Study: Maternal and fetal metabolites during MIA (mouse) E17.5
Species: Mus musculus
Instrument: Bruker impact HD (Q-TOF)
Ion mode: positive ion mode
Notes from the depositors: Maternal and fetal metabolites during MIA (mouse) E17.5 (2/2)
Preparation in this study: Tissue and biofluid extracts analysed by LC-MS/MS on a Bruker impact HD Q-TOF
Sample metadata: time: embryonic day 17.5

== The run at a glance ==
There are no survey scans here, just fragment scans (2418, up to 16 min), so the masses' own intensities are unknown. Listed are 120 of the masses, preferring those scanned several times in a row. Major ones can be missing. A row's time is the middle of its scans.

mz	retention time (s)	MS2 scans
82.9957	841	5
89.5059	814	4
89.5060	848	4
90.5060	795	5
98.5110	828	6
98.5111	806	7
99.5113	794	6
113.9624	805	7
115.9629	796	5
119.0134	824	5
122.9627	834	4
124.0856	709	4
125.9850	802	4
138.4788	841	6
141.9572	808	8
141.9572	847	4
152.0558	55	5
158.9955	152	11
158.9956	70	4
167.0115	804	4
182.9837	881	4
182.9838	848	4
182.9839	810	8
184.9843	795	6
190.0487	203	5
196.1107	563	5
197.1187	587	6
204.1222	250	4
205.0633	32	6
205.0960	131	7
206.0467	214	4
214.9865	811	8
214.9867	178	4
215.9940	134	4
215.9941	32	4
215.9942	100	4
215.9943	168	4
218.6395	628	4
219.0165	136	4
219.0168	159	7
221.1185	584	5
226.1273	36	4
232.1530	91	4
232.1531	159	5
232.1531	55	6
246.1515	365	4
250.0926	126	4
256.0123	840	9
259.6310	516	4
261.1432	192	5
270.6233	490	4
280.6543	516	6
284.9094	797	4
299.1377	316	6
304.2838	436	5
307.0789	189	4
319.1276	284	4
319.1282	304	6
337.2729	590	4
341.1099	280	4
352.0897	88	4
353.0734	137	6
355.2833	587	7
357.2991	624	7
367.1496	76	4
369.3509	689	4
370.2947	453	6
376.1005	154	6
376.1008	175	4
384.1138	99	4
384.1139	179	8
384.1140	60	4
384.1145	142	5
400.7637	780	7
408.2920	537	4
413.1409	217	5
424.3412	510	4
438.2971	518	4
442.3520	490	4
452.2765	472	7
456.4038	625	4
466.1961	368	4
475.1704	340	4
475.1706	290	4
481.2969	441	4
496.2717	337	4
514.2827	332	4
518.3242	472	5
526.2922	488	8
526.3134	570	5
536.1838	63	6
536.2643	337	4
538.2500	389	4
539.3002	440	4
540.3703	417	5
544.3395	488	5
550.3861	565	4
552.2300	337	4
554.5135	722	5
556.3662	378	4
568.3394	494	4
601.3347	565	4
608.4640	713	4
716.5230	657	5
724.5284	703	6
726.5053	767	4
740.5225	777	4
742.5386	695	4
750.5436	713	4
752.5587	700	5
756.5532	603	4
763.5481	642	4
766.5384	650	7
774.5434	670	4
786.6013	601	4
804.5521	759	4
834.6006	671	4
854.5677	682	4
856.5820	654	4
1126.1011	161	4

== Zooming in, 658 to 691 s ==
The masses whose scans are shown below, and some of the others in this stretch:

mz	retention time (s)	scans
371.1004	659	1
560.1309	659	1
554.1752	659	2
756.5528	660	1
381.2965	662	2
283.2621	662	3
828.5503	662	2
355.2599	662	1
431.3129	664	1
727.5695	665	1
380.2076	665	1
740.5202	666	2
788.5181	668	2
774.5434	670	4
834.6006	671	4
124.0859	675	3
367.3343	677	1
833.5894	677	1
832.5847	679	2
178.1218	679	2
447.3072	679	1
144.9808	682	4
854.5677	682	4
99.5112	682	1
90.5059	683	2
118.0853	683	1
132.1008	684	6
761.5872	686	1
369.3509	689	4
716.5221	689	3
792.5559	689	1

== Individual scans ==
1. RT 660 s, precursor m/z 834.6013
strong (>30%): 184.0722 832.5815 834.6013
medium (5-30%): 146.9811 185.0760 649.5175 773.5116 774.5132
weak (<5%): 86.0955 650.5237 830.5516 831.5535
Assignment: Lipid PC 40:6 (C48H84NO8P, [M+H]+); chains and positions are not fixed. Confidence 0.96.
Assigned peaks: 184.0722 C5H15NO4P+ | 834.6013 C48H85NO8P+ precursor

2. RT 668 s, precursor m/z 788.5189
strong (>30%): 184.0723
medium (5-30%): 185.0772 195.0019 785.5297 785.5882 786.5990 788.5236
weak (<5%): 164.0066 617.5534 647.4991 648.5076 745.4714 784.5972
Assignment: Tentative composition C45H75NO8P+. Confidence 0.53. Class: Glycerophospholipids.
Assigned peaks: 184.0723 C5H15NO4P+ | 648.5076 C39H71NO4P+ (loss of C6H4O4) | 788.5236 C45H75NO8P+ precursor

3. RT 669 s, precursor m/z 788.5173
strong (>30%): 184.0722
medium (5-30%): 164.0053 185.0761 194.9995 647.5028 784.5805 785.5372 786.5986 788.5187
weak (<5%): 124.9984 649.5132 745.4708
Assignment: Tentative composition C45H75NO8P+. Confidence 0.53. Class: Glycerophospholipids.
Assigned peaks: 184.0722 C5H15NO4P+ | 647.5028 C43H67O4+ (loss of C2H8NO4P) | 788.5187 C45H75NO8P+ precursor

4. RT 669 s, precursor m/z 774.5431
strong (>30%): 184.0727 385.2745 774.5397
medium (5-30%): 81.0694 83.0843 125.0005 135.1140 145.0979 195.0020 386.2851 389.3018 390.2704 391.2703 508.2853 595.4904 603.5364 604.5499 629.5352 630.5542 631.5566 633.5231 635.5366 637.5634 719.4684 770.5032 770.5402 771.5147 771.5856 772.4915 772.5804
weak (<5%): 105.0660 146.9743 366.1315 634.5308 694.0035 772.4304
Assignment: Tentative composition C45H77NO7P+. Confidence 0.80. Class: Glycerophospholipids.
Assigned peaks: 81.0694 C6H9+ | 83.0843 C6H11+ | 184.0727 C5H15NO4P+ | 385.2745 C28H35N+• | 389.3018 C25H41O3+ | 633.5231 C43H69O3+ (loss of C2H8NO4P) | 634.5308 C39H73NO3P+ (loss of C6H4O4) | 635.5366 C43H71O3+ (loss of C2H6NO4P) | 774.5397 C45H77NO7P+ precursor

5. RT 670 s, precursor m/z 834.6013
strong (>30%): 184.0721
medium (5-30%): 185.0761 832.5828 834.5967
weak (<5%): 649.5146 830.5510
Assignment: Lipid PC 40:6 (C48H84NO8P, [M+H]+); chains and positions are not fixed. Confidence 0.96.
Assigned peaks: 184.0721 C5H15NO4P+ | 834.5967 C48H85NO8P+ precursor

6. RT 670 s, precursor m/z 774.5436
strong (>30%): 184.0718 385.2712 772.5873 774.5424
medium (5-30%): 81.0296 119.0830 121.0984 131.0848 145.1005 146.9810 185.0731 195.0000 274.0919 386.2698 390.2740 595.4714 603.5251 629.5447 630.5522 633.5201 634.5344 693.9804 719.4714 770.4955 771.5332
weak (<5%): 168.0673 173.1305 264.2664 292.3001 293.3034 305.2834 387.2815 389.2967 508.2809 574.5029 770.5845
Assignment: Ion formula C45H77NO7P+; adduct and structure open. Confidence 0.97. Class: Glycerophospholipids.
Assigned peaks: 131.0848 C10H11+ | 145.1005 C11H13+ | 184.0718 C5H15NO4P+ | 264.2664 C18H34N+ | 305.2834 C21H37O+ | 390.2740 C20H41NO4P+ | 508.2809 C27H43NO6P+ | 629.5447 C41H73O4+ (loss of C4H4NO3P) | 633.5201 C43H69O3+ (loss of C2H8NO4P) | 774.5424 C45H77NO7P+ precursor

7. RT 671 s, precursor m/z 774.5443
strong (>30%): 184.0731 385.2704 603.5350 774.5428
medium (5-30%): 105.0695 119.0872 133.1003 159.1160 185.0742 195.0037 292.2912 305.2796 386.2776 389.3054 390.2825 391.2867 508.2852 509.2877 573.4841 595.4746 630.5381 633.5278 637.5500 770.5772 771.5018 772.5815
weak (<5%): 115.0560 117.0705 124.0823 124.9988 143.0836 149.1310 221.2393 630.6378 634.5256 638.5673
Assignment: Tentative composition C45H77NO7P+. Confidence 0.80. Class: Glycerophospholipids.
Assigned peaks: 105.0695 C8H9+ | 124.9988 C2H6O4P+ | 133.1003 C10H13+ | 149.1310 C11H17+ | 159.1160 C12H15+ | 184.0731 C5H15NO4P+ | 195.0037 C5H8O6P+ | 386.2776 C21H41NO3P+ | 389.3054 C28H39N+• | 573.4841 C37H65O4+ | 637.5500 C43H73O3+ (loss of C2H4NO4P) | 774.5428 C45H77NO7P+ precursor

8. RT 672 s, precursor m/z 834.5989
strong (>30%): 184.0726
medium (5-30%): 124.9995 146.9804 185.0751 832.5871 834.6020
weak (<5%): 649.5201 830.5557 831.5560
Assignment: A weak lead: PC 40:6, C48H84NO8P, [M+H]+. This scan alone may not settle the call. Confidence 0.70.
Assigned peaks: 124.9995 C2H6O4P+ | 184.0726 C5H15NO4P+ | 834.6020 C48H85NO8P+ precursor

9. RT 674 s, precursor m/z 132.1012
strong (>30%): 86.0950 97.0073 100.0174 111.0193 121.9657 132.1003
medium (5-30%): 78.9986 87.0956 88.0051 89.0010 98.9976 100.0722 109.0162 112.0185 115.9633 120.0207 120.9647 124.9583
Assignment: Tentatively Leucine, CC(C)CC(N)C(=O)O or a related isomer (C6H13NO2, [M+H]+). Some main peaks are unassigned, so the spectrum may be mixed.

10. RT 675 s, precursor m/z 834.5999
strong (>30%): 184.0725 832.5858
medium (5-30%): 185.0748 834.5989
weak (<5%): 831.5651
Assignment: Lipid: PC 40:6 (C48H84NO8P, [M+H]+). Sum composition; the individual chains are not resolved.
Assigned peaks: 184.0725 C5H15NO4P+ | 834.5989 C48H85NO8P+ precursor

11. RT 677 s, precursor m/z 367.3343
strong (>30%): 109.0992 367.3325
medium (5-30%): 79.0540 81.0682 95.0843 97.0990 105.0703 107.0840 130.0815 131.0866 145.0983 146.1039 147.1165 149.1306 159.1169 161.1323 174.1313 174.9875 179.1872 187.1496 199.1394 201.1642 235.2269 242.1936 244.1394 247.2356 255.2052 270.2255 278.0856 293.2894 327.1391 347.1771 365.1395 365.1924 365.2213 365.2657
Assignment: Tentative composition C27H43+.

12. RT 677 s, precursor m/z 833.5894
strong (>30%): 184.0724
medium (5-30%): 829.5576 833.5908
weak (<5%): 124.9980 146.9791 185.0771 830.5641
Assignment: Lipid PC 40:7 (C48H82NO8P, [M+H]+); chains and positions are not fixed. The selected precursor is its M+1 isotope peak. Confidence 0.92.

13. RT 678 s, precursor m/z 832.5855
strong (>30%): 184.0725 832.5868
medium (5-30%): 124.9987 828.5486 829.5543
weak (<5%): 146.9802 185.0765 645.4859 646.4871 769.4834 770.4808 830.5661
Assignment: Likely formula C48H82NO8P ([M+H]+, ion C48H83NO8P+). Confidence 0.95. Class: Glycerophospholipids.
Assigned peaks: 124.9987 C2H6O4P+ | 184.0725 C5H15NO4P+ | 832.5868 C48H83NO8P+ precursor

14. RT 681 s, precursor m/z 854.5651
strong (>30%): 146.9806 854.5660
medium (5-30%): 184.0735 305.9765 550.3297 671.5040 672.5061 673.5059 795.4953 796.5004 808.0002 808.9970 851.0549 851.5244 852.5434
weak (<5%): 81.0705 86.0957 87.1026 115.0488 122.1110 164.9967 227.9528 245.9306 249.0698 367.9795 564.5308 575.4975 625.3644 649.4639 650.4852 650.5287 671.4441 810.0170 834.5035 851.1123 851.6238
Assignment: Appears at about the same time as scan 13, and together they fit one molecule, C48H82NO8P, as [M+H]+ there and [M+Na]+ here. The ion is then C48H82NNaO8P+.
Assigned peaks: 86.0957 C5H12N+ | 146.9806 C2H5NaO4P+ | 796.5004 C45H74NaO8P+• | 854.5660 C48H82NNaO8P+ precursor

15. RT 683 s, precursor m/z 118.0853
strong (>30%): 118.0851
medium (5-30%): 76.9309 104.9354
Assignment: Tentative composition C5H12NO2+. This scan alone may not settle the call.

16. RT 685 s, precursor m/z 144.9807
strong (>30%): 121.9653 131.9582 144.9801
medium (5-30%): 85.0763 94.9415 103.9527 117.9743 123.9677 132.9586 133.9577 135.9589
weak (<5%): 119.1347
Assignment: Reads as iron adduct ion (FeC3H7NO2+). Confidence 0.95.

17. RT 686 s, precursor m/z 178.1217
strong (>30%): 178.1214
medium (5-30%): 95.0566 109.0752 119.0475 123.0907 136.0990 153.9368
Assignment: Ion formula C11H16NO+; adduct and structure open. This scan alone may not settle the call.

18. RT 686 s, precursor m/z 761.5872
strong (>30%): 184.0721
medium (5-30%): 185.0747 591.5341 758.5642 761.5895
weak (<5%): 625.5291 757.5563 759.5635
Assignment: Likely the lipid PC 34:1 (C42H82NO8P, [M+H]+). The selected precursor is its M+1 isotope peak. Confidence 0.75.

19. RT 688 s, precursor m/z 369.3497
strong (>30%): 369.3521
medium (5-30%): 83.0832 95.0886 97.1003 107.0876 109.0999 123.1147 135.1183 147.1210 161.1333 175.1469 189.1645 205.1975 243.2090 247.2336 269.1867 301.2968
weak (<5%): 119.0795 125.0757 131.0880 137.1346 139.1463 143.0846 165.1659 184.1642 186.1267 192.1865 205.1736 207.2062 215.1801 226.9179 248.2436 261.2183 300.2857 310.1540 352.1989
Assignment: Small ions: 143.0846 C11H11+, 109.0999 C8H13+, 97.1003 C7H13+. Formula: undetermined. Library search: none.

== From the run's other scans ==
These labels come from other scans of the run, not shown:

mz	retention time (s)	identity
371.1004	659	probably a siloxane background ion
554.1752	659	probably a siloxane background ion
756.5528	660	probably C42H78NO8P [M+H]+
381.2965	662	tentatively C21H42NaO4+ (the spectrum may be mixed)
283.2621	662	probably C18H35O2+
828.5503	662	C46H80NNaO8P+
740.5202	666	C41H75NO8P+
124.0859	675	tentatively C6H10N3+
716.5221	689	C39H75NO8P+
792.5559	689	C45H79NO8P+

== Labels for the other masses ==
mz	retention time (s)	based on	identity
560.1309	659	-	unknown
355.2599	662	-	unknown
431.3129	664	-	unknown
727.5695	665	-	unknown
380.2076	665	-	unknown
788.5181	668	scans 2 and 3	tentatively C45H75NO8P+
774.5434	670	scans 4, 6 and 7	tentatively C45H77NO7P+
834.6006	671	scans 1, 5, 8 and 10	PC 40:6, C48H84NO8P [M+H]+
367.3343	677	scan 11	tentatively C27H43+
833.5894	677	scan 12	perhaps an isotope peak of C48H83NO8P+
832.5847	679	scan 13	probably C48H82NO8P [M+H]+
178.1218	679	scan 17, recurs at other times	probably C11H16NO+ (perhaps background, or a peak's tail)
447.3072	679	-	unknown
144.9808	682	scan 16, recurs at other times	probably an iron adduct ion (perhaps background, or a peak's tail)
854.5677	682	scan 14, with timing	probably [M+Na]+ of the molecule that gives 832.5847 (C48H82NO8P)
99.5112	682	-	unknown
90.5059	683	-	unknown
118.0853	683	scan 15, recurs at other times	tentatively C5H12NO2+ (perhaps background, or a peak's tail)
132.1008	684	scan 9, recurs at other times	tentatively Leucine or an isomer, C6H13NO2 [M+H]+ (the spectrum may be mixed) (perhaps background, or a peak's tail)
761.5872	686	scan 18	perhaps an isotope peak of C42H83NO8P+
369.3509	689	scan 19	unknown

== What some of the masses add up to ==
- At 679 s, 2 masses probably come from one molecule, C48H82NO8P: 832.5847 [M+H]+ and 854.5677 [M+Na]+.